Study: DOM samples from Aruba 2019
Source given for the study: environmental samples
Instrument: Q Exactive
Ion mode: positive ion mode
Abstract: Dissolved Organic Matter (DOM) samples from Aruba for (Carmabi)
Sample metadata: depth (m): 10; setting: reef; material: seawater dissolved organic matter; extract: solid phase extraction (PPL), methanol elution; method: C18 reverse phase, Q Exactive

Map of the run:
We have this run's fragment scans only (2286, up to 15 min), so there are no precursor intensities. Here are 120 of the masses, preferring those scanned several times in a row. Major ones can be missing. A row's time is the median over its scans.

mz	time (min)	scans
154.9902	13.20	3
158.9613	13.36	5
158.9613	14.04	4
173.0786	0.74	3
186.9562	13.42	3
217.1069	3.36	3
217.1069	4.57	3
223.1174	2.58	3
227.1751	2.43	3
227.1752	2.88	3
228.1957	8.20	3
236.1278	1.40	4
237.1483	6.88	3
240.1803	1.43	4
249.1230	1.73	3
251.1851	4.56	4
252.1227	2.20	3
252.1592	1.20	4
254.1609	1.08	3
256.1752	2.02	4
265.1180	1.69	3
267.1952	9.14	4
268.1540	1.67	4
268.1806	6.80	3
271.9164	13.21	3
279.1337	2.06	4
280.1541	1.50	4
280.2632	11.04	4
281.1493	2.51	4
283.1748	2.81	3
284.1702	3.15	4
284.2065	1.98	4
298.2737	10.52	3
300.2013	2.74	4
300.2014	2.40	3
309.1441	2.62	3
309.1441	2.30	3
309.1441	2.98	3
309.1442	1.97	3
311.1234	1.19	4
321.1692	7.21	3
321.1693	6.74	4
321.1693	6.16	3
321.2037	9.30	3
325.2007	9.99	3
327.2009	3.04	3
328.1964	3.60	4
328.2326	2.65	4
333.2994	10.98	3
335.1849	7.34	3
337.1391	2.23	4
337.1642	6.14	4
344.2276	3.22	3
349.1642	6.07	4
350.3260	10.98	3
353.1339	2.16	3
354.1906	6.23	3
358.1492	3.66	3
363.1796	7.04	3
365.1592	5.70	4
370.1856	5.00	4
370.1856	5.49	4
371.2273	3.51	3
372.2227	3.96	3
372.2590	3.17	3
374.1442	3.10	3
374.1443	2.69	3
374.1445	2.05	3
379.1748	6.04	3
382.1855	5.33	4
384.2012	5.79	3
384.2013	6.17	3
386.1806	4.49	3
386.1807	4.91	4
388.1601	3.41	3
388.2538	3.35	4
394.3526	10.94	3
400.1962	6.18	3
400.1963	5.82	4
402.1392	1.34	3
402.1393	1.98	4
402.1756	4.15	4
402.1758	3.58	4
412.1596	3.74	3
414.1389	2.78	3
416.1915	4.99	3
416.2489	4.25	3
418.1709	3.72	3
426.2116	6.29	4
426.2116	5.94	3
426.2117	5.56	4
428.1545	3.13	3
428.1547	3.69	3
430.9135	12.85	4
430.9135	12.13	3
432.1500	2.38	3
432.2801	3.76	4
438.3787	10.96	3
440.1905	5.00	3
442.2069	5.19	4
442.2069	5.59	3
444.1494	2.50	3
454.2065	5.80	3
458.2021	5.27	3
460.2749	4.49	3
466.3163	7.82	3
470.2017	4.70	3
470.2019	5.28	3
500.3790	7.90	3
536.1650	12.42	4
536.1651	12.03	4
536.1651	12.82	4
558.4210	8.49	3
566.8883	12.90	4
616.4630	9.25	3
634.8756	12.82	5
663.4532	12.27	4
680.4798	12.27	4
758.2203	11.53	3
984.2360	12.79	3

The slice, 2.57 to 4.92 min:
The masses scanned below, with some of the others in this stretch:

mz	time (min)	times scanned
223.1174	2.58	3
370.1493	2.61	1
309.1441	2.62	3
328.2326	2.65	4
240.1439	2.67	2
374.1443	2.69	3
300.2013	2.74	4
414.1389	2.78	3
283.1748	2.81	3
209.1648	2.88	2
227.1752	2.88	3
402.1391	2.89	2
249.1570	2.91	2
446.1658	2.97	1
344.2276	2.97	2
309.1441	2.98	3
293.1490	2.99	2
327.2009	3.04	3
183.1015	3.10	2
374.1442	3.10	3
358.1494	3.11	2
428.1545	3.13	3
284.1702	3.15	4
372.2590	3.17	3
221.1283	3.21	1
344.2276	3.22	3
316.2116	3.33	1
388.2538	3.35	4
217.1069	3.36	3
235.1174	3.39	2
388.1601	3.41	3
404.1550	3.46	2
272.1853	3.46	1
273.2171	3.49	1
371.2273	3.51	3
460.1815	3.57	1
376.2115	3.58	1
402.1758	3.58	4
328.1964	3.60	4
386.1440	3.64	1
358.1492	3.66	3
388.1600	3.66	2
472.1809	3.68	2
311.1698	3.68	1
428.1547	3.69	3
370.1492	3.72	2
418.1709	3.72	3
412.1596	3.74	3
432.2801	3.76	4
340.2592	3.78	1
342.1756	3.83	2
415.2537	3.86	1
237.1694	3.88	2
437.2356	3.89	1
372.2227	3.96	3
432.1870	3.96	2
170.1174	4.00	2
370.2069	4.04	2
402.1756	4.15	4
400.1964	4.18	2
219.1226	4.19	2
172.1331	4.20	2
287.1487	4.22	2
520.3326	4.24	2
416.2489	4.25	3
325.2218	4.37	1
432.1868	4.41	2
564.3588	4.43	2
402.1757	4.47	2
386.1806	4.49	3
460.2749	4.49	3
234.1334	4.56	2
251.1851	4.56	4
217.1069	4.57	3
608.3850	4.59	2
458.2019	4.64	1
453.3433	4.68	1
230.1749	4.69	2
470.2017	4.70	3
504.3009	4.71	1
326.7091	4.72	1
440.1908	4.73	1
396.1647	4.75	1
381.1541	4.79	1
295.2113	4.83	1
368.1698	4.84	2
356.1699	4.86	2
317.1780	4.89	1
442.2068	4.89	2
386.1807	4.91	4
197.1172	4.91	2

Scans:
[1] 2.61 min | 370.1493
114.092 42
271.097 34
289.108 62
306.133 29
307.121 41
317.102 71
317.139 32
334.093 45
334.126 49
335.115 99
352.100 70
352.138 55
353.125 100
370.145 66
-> Small ions: 114.092 C6H12NO+. No formula scored well. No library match.

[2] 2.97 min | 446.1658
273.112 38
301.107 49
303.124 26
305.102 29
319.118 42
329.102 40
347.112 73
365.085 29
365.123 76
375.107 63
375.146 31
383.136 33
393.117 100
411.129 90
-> Ion C19H28NO11+, likely [M+NH4]+ of C19H24O11; structure open.
Assigned peaks: m/z 411.129 C19H23O10+ loss of H2O + NH3 | m/z 365.123 C18H21O8+ | m/z 347.112 C18H19O7+ | m/z 329.102 C18H17O6+ | m/z 319.118 C17H19O6+ | m/z 305.102 C16H17O6+ | m/z 303.124 C17H19O5+ | m/z 301.107 C17H17O5+ | m/z 273.112 C16H17O4+

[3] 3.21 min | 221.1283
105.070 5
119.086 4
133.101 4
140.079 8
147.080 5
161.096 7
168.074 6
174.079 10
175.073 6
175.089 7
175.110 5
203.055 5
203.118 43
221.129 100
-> Ion C12H17N2O2+, likely [M+H]+ of C12H16N2O2; structure open. A better scan would help confirm this.
Assigned peaks: m/z 221.129 C12H17N2O2+ precursor | m/z 203.118 C12H15N2O+ loss of H2O | m/z 174.079 C10H10N2O+• | m/z 161.096 C11H13O+ loss of CH4N2O | m/z 147.080 C10H11O+ loss of C2H6N2O | m/z 133.101 C10H13+ loss of C2H4N2O2 | m/z 119.086 C9H11+ | m/z 105.070 C8H9+

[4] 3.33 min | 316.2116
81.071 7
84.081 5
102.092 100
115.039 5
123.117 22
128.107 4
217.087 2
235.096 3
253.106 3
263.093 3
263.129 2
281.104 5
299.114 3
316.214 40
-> Ion C16H30NO5+, likely [M+H]+ of C16H29NO5; structure open.
Assigned peaks: m/z 316.214 C16H30NO5+ precursor | m/z 123.117 C9H15+ | m/z 115.039 C5H7O3+ | m/z 102.092 C5H12NO+ | m/z 84.081 C5H10N+ | m/z 81.071 C6H9+

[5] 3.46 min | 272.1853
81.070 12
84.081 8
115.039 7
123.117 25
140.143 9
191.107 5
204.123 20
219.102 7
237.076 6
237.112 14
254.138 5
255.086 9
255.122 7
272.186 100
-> Ion C14H26NO4+, likely [M+H]+ of C14H25NO4; structure open.
Assigned peaks: m/z 272.186 C14H26NO4+ precursor | m/z 204.123 C9H18NO4+ loss of C5H8 | m/z 191.107 C12H15O2+ | m/z 140.143 C9H18N+ | m/z 123.117 C9H15+ | m/z 115.039 C5H7O3+ | m/z 84.081 C5H10N+ | m/z 81.070 C6H9+
Candidates for C14H25NO4 [M+H]+, with the chance of each: CC1(C)CC(OC(=O)CCCC(=O)O)CC(C)(C)N1, p=0.14 | other, p=0.86

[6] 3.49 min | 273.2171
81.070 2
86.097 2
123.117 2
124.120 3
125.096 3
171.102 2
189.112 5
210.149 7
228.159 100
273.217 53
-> Ion C14H29N2O3+, likely [M+H]+ of C14H28N2O3; structure open. Likely class: Fatty Acyls.
Assigned peaks: m/z 273.217 C14H29N2O3+ precursor | m/z 228.159 C12H22NO3+ loss of C2H7N | m/z 210.149 C12H20NO2+
Candidates for C14H28N2O3 [M+H]+, with the chance of each: 9-[3-(dimethylamino)propylamino]-9-oxononanoic acid, CN(C)CCCNC(=O)CCCCCCCC(=O)O, p=0.46 | other, p=0.54

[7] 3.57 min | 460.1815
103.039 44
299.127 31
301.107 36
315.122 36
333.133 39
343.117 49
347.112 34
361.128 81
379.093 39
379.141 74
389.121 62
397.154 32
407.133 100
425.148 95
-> Ion C20H30NO11+, likely [M+NH4]+ of C20H26O11; structure open.

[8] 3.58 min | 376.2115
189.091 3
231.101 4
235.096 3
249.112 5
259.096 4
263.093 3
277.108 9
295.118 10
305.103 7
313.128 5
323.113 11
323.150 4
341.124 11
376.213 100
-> No formula scored well. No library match.

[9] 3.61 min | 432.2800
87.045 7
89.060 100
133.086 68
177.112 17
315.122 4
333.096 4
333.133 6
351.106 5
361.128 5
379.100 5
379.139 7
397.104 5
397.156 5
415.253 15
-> [M+NH4]+ of C18H38O10, probably Nonaethylene glycol, OCCOCCOCCOCCOCCOCCOCCOCCOCCO. Likely class: Organooxygen compounds.
Assigned peaks: m/z 177.112 C8H17O4+ from *CCOCCOCCOCCO | m/z 133.086 C6H13O3+ from *CCOCCOCCO | m/z 89.060 C4H9O2+ from *CCOCCO | m/z 87.045 C4H7O2+
Candidates for C18H38O10 [M+NH4]+, with the chance of each: Nonaethylene glycol, OCCOCCOCCOCCOCCOCCOCCOCCOCCO, p=0.84 | other, p=0.16

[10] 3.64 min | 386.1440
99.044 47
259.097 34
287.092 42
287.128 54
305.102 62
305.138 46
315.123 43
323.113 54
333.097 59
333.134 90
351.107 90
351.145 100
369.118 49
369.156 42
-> Ion C17H24NO9+, likely [M+NH4]+ of C17H20O9; structure open.
Assigned peaks: m/z 351.107 C17H19O8+ loss of H2O + NH3 | m/z 333.097 C17H17O7+ loss of 2 H2O + NH3 | m/z 323.113 C16H19O7+ loss of CH5NO2 | m/z 305.102 C16H17O6+ | m/z 287.092 C16H15O5+ | m/z 259.097 C15H15O4+ | m/z 99.044 C5H7O2+

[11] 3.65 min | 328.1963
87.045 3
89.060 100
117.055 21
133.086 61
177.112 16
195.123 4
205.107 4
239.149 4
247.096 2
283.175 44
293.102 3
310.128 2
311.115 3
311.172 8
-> [M+NH4]+ of C13H26O8, probably O=COCCOCCOCCOCCOCCOCCO.
Assigned peaks: m/z 283.175 C12H27O7+ loss of CH3NO | m/z 177.112 C8H17O4+ from *CCOCCOCCOCCO | m/z 133.086 C6H13O3+ from *CCOCCOCCO | m/z 117.055 C5H9O3+ | m/z 89.060 C4H9O2+ from *CCOCCO
Candidates for C13H26O8 [M+NH4]+, with the chance of each: O=COCCOCCOCCOCCOCCOCCO, p=0.71 | other, p=0.29

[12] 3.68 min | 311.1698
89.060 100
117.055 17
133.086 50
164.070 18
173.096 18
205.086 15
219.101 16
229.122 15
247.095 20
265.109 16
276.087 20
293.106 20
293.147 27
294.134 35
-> Elutes with scan 11, and together they fit one molecule, C13H26O8, as [M+NH4]+ there and [M+H]+ here. So this ion is probably C13H27O8+.

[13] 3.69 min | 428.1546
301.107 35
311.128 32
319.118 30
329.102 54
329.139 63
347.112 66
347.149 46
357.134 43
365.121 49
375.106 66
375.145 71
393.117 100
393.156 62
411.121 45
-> Ion C19H26NO10+, likely [M+NH4]+ of C19H22O10; structure open.
Assigned peaks: m/z 347.112 C18H19O7+ | m/z 329.102 C18H17O6+ | m/z 319.118 C17H19O6+ | m/z 301.107 C17H17O5+

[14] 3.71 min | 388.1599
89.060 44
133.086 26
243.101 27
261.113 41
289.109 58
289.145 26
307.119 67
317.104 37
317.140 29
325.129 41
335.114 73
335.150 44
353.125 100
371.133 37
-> Ion C17H26NO9+, likely [M+NH4]+ of C17H22O9; structure open. Likely class: Prenol lipids.
Assigned peaks: m/z 335.114 C17H19O7+ loss of 2 H2O + NH3 | m/z 325.129 C16H21O7+ loss of CH5NO2 | m/z 307.119 C16H19O6+ | m/z 289.109 C16H17O5+ | m/z 261.113 C15H17O4+ | m/z 243.101 C15H15O3+ | m/z 133.086 C6H13O3+ | m/z 89.060 C4H9O2+

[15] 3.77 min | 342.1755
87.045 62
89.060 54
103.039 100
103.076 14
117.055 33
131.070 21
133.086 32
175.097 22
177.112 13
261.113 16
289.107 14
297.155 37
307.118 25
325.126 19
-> Ion C13H28NO9+, likely [M+NH4]+ of C13H24O9; structure open. Likely class: Carboxylic acids and derivatives. A better scan would help confirm this.
Assigned peaks: m/z 297.155 C12H25O8+ loss of CH3NO | m/z 177.112 C8H17O4+ | m/z 175.097 C8H15O4+ | m/z 133.086 C6H13O3+ | m/z 131.070 C6H11O3+ | m/z 117.055 C5H9O3+ | m/z 103.076 C5H11O2+ | m/z 103.039 C4H7O3+ | m/z 89.060 C4H9O2+ | m/z 87.045 C4H7O2+
Candidates for C13H24O9 [M+NH4]+, with the chance of each: COC(=O)COCCOCCOCCOCCOCC(=O)O, p=0.21 | other, p=0.79

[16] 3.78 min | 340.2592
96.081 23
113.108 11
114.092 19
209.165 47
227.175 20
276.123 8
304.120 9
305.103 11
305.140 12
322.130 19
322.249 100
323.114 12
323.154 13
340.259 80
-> [M+H]+ of C18H33N3O3; best candidate, uncertain: O=C1CCCCCNC(=O)CCCCCNC(=O)CCCCCN1. Likely class: Lactams.
Assigned peaks: m/z 340.259 C18H34N3O3+ precursor | m/z 322.249 C18H32N3O2+ loss of H2O | m/z 227.175 C12H23N2O2+ | m/z 209.165 C12H21N2O+ | m/z 114.092 C6H12NO+ | m/z 113.108 C6H13N2+ | m/z 96.081 C6H10N+
Candidates, with the chance of each: O=C1CCCCCNC(=O)CCCCCNC(=O)CCCCCN1 as [M+H]+, p=0.67 | 6-[6-(6-aminohexanoylamino)hexanoylamino]hexanoic acid, NCCCCCC(=O)NCCCCCC(=O)NCCCCCC(=O)O as [M+H-H2O]+, p=0.03 | other, p=0.30

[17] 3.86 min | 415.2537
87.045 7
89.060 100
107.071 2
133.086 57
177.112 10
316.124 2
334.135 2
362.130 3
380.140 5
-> Level 3: C18H38O10 | [M+H]+ | Nonaethylene glycol or isomer | OCCOCCOCCOCCOCCOCCOCCOCCOCCO. (Organic oxygen compounds > Organooxygen compounds).
Assigned peaks: m/z 177.112 C8H17O4+ | m/z 133.086 C6H13O3+ | m/z 107.071 C4H11O3+ | m/z 89.060 C4H9O2+ | m/z 87.045 C4H7O2+

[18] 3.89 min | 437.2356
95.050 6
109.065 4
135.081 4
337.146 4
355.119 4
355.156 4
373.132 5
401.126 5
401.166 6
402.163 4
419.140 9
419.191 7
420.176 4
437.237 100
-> Appears at about the same time as scan 17, and the two masses fit one molecule, C18H38O10, as [M+H]+ there and [M+Na]+ here. That would make the ion C18H38NaO10+.

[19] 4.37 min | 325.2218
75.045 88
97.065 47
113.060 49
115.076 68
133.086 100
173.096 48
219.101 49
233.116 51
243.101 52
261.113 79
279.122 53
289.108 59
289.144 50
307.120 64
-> Composition C15H33O7+; not identified further. A better scan would help confirm this.

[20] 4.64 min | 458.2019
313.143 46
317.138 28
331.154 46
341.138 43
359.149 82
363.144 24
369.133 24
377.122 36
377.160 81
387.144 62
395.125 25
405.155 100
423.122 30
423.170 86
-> Composition C21H32NO10+; not identified further.
Assigned peaks: m/z 405.155 C21H25O8+ loss of 2 H2O + NH3 | m/z 387.144 C21H23O7+ | m/z 377.160 C20H25O7+ | m/z 369.133 C21H21O6+ | m/z 363.144 C19H23O7+ | m/z 359.149 C20H23O6+ | m/z 341.138 C20H21O5+ | m/z 331.154 C19H23O5+ | m/z 317.138 C18H21O5+ | m/z 313.143 C19H21O4+

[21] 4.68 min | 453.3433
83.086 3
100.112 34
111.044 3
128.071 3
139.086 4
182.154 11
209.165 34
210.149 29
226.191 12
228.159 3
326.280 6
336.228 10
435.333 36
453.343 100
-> Composition C24H45N4O4+; not identified further. Likely class: Lactams.
Assigned peaks: m/z 453.343 C24H45N4O4+ precursor | m/z 435.333 C24H43N4O3+ loss of H2O | m/z 336.228 C18H30N3O3+ | m/z 326.280 C18H36N3O2+ | m/z 228.159 C12H22NO3+ | m/z 226.191 C12H24N3O+ | m/z 210.149 C12H20NO2+ | m/z 209.165 C12H21N2O+ | m/z 182.154 C11H20NO+ | m/z 139.086 C7H11N2O+ | m/z 128.071 C6H10NO2+ | m/z 111.044 C6H7O2+ | m/z 100.112 C6H14N+ | m/z 83.086 C6H11+

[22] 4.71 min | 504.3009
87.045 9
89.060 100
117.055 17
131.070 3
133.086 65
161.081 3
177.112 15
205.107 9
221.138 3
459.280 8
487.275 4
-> Ion C21H46NO12+, likely [M+NH4]+ of C21H42O12; structure open. Likely class: Carboxylic acids and derivatives.
Assigned peaks: m/z 459.280 C20H43O11+ loss of CH3NO | m/z 205.107 C9H17O5+ | m/z 177.112 C8H17O4+ | m/z 133.086 C6H13O3+ | m/z 117.055 C5H9O3+ | m/z 89.060 C4H9O2+ | m/z 87.045 C4H7O2+
Candidates for C21H42O12 [M+NH4]+, with the chance of each: O=C(O)CCOCCOCCOCCOCCOCCOCCOCCOCCOCCO, p=0.15 | COC(=O)COCCOCCOCCOCCOCCOCCOCCOCCOCCO, p=0.07 | other, p=0.78

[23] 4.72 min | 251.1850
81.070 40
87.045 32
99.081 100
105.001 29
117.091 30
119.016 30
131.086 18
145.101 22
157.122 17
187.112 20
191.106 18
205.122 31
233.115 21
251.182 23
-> Ion C12H27O5+, likely [M+H]+ of C12H26O5; structure open.
Assigned peaks: m/z 157.122 C9H17O2+ | m/z 131.086 C10H11+ | m/z 117.091 C6H13O2+ | m/z 99.081 C6H11O+ | m/z 87.045 C4H7O2+ | m/z 81.070 C6H9+

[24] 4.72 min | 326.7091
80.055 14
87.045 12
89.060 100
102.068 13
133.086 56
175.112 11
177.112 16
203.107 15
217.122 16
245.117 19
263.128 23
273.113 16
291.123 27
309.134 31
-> Small ions: 89.060 C4H9O2+, 87.045 C4H7O2+. No formula scored well. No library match.

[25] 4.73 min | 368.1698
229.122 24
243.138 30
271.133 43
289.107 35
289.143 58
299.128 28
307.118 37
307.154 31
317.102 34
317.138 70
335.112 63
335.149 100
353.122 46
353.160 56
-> Ion formula probably C18H26NO7+.
Assigned peaks: m/z 307.154 C17H23O5+ loss of CH3NO2 | m/z 307.118 C16H19O6+ loss of C2H7NO | m/z 289.143 C17H21O4+ loss of CH5NO3 | m/z 289.107 C16H17O5+ | m/z 271.133 C17H19O3+ | m/z 243.138 C16H19O2+ | m/z 229.122 C15H17O2+

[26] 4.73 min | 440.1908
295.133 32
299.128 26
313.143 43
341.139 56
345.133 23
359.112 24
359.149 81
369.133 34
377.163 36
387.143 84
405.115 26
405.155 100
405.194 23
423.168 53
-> Ion C21H30NO9+, likely [M+NH4]+ of C21H26O9; structure open.
Assigned peaks: m/z 405.155 C21H25O8+ loss of H2O + NH3 | m/z 369.133 C21H21O6+ | m/z 359.149 C20H23O6+ | m/z 345.133 C19H21O6+ | m/z 341.139 C20H21O5+ | m/z 313.143 C19H21O4+ | m/z 299.128 C18H19O4+ | m/z 295.133 C19H19O3+

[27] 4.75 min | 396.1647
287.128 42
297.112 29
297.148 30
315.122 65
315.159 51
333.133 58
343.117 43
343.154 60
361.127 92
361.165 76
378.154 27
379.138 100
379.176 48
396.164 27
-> Ion C19H26NO8+, likely [M+NH4]+ of C19H22O8; structure open.

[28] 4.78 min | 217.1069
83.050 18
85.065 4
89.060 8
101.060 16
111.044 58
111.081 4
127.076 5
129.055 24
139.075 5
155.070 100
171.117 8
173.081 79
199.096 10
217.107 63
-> Tentatively Lactone G (AA-DEG), O=C1CCCCC(=O)OCCOCCO1 or a related isomer (C10H16O5, [M+H]+).
Assigned peaks: m/z 217.107 C10H17O5+ precursor | m/z 199.096 C10H15O4+ loss of H2O | m/z 173.081 C8H13O4+ loss of C2H4O | m/z 155.070 C8H11O3+ loss of C2H6O2 | m/z 139.075 C8H11O2+ loss of C2H6O3 | m/z 129.055 C6H9O3+ loss of C4H8O2 | m/z 127.076 C7H11O2+ loss of C3H6O3 | m/z 111.081 C7H11O+ | m/z 111.044 C6H7O2+ | m/z 101.060 C5H9O2+ | m/z 89.060 C4H9O2+ | m/z 83.050 C5H7O+
Candidates for C10H16O5 [M+H]+, with the chance of each: Lactone G (AA-DEG), O=C1CCCCC(=O)OCCOCCO1, p=0.42 | other, p=0.58

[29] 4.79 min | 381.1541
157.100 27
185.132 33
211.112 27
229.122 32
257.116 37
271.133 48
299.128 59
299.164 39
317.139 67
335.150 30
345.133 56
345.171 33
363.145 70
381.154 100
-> Composition C19H25O8+; not identified further.
Assigned peaks: m/z 381.154 C19H25O8+ precursor | m/z 363.145 C19H23O7+ loss of H2O | m/z 345.133 C19H21O6+ loss of 2 H2O | m/z 335.150 C18H23O6+ loss of CH2O2 | m/z 317.139 C18H21O5+ loss of CH2O2 + H2O | m/z 299.128 C18H19O4+ | m/z 271.133 C17H19O3+ | m/z 211.112 C15H15O+ | m/z 185.132 C14H17+

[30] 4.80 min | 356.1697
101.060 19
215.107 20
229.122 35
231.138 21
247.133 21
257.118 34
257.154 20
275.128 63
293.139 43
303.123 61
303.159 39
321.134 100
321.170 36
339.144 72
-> Composition C17H26NO7+; not identified further.
Assigned peaks: m/z 339.144 C17H23O7+ loss of NH3 | m/z 321.134 C17H21O6+ loss of H2O + NH3 | m/z 303.123 C17H19O5+ loss of 2 H2O + NH3 | m/z 293.139 C16H21O5+ loss of CH5NO2 | m/z 275.128 C16H19O4+ | m/z 257.118 C16H17O3+ | m/z 247.133 C15H19O3+ | m/z 231.138 C15H19O2+ | m/z 229.122 C15H17O2+ | m/z 215.107 C14H15O2+ | m/z 101.060 C5H9O2+

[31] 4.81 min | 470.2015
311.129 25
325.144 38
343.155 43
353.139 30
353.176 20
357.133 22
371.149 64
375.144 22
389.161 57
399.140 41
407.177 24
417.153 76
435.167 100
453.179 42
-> Ion C22H32NO10+, likely [M+NH4]+ of C22H28O10; structure open.
Assigned peaks: m/z 435.167 C22H27O9+ loss of H2O + NH3 | m/z 389.161 C21H25O7+ | m/z 375.144 C20H23O7+ | m/z 371.149 C21H23O6+ | m/z 357.133 C20H21O6+ | m/z 353.139 C21H21O5+ | m/z 343.155 C20H23O5+ | m/z 325.144 C20H21O4+ | m/z 311.129 C19H19O4+

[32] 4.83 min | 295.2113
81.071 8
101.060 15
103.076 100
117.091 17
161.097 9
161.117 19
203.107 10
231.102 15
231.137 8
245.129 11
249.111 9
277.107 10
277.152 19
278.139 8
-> Ion C14H31O6+, likely [M+H]+ of C14H30O6; structure open.
Assigned peaks: m/z 161.117 C8H17O3+ | m/z 161.097 C11H13O+ | m/z 117.091 C6H13O2+ | m/z 103.076 C5H11O2+ | m/z 101.060 C5H9O2+ | m/z 81.071 C6H9+

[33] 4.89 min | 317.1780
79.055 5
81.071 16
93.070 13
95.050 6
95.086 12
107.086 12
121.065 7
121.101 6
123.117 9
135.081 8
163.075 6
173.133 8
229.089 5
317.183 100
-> Small ions: 173.133 C13H17+, 123.117 C9H15+, 121.101 C9H13+, 107.086 C8H11+, 95.086 C7H11+, 95.050 C6H7O+, 93.070 C7H9+, 79.055 C6H7+. No formula scored well. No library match.

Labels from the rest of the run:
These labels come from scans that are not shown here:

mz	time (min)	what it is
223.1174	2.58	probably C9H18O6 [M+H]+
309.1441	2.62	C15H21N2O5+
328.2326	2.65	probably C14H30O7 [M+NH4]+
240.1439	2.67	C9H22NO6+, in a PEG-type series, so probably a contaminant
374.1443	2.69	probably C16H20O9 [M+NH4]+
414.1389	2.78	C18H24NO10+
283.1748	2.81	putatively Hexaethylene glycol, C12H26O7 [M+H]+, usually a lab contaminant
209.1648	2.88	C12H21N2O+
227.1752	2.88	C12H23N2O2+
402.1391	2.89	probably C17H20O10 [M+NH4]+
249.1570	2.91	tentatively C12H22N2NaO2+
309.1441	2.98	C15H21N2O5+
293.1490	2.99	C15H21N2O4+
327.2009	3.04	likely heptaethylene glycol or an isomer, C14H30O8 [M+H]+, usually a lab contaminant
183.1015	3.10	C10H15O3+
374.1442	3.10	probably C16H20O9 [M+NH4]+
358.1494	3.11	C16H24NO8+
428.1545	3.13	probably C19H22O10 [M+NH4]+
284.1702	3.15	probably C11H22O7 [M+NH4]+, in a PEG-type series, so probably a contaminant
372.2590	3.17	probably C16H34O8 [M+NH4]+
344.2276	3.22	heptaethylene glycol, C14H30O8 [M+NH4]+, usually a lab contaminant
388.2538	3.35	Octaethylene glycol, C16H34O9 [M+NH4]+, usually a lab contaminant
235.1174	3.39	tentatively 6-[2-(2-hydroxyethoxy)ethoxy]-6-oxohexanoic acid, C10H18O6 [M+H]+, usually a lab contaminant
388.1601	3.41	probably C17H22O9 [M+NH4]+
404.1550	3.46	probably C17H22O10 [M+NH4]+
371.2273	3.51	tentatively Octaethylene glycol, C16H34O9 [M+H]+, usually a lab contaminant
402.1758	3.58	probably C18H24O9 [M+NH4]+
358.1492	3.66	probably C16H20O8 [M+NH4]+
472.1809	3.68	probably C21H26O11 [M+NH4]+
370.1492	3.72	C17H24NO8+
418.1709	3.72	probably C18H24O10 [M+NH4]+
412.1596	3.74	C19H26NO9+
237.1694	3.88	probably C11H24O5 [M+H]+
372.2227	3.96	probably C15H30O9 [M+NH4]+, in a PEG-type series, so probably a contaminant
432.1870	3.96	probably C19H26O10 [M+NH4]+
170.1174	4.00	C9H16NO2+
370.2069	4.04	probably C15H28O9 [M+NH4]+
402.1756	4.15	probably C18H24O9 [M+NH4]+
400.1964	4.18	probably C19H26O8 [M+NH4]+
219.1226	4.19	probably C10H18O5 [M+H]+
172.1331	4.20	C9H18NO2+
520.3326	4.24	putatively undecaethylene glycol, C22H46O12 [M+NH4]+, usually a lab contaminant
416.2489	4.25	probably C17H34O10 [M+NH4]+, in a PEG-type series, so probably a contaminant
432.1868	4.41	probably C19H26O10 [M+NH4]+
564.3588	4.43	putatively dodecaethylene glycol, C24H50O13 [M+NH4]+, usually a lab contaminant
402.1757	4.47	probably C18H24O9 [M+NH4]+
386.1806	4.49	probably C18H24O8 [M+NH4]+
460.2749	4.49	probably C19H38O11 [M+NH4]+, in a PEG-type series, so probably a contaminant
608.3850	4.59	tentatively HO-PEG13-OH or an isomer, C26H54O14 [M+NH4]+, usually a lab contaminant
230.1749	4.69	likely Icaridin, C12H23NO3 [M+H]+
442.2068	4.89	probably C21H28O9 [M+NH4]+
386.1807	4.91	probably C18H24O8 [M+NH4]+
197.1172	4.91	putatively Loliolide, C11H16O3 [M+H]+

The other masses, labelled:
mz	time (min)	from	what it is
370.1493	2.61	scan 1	no label
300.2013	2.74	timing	probably [M+NH4]+ of the molecule that gives 283.1748 (putatively Hexaethylene glycol), usually a lab contaminant
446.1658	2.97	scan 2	probably C19H24O11 [M+NH4]+
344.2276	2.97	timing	probably [M+NH4]+ of the molecule that gives 327.2009 (likely heptaethylene glycol or an isomer), usually a lab contaminant
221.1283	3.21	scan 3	probably C12H16N2O2 [M+H]+
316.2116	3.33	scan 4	probably C16H29NO5 [M+H]+
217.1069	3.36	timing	probably [M+H-H2O]+ of the molecule that gives 235.1174 (C10H18O6), usually a lab contaminant
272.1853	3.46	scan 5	probably C14H25NO4 [M+H]+
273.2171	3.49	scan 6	probably C14H28N2O3 [M+H]+
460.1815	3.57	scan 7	probably C20H26O11 [M+NH4]+
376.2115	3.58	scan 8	no label
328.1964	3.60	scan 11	likely O=COCCOCCOCCOCCOCCOCCO, C13H26O8 [M+NH4]+, usually a lab contaminant
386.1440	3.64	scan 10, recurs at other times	probably C17H20O9 [M+NH4]+ (perhaps background, or a peak's tail)
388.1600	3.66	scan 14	probably C17H22O9 [M+NH4]+
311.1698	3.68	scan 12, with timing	probably [M+H]+ of the molecule that gives 328.1964 (likely O=COCCOCCOCCOCCOCCOCCO), usually a lab contaminant
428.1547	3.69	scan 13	probably C19H22O10 [M+NH4]+
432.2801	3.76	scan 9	likely Nonaethylene glycol, C18H38O10 [M+NH4]+, usually a lab contaminant
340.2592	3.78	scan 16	tentatively O=C1CCCCCNC(=O)CCCCCNC(=O)CCCCCN1, C18H33N3O3 [M+H]+, usually a lab contaminant
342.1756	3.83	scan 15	probably C13H24O9 [M+NH4]+
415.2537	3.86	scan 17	tentatively Nonaethylene glycol or an isomer, C18H38O10 [M+H]+, usually a lab contaminant
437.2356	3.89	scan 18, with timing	probably [M+Na]+ of the molecule that gives 415.2537 (tentatively Nonaethylene glycol or an isomer), usually a lab contaminant
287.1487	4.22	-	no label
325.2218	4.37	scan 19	probably C15H33O7+
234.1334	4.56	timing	probably [M+NH4]+ of the molecule that gives 217.1069 (tentatively Lactone G (AA-DEG) or an isomer), usually a lab contaminant
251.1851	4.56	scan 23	probably C12H26O5 [M+H]+
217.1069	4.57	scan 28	tentatively Lactone G (AA-DEG) or an isomer, C10H16O5 [M+H]+, usually a lab contaminant
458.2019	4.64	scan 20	C21H32NO10+
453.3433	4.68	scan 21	C24H45N4O4+
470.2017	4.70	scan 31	probably C22H28O10 [M+NH4]+
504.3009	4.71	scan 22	probably C21H42O12 [M+NH4]+, in a PEG-type series, so probably a contaminant
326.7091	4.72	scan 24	no label
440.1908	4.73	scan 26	probably C21H26O9 [M+NH4]+
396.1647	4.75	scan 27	probably C19H22O8 [M+NH4]+
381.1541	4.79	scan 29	C19H25O8+
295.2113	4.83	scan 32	probably C14H30O6 [M+H]+
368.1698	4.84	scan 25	tentatively C18H26NO7+
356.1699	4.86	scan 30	C17H26NO7+
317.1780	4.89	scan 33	no label

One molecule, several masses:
- At 2.81 min, 2 masses probably come from one molecule, putatively Hexaethylene glycol (C12H26O7), usually a lab contaminant: 283.1748 [M+H]+ and 300.2013 [M+NH4]+.
- At 3.04 min, 2 masses probably come from one molecule, likely heptaethylene glycol or an isomer (C14H30O8), usually a lab contaminant: 327.2009 [M+H]+ and 344.2276 [M+NH4]+.
- At 3.39 min, 2 masses probably come from one molecule, tentatively 6-[2-(2-hydroxyethoxy)ethoxy]-6-oxohexanoic acid (C10H18O6), usually a lab contaminant: 235.1174 [M+H]+ and 217.1069 [M+H-H2O]+.
- At 3.60 min, 2 masses probably come from one molecule, likely O=COCCOCCOCCOCCOCCOCCO (C13H26O8), usually a lab contaminant: 328.1964 [M+NH4]+ and 311.1698 [M+H]+.
- At 3.86 min, 2 masses probably come from one molecule, tentatively Nonaethylene glycol or an isomer (C18H38O10), usually a lab contaminant: 415.2537 [M+H]+ and 437.2356 [M+Na]+.
- At 4.57 min, 2 masses probably come from one molecule, tentatively Lactone G (AA-DEG) or an isomer (C10H16O5), usually a lab contaminant: 217.1069 [M+H]+ and 234.1334 [M+NH4]+.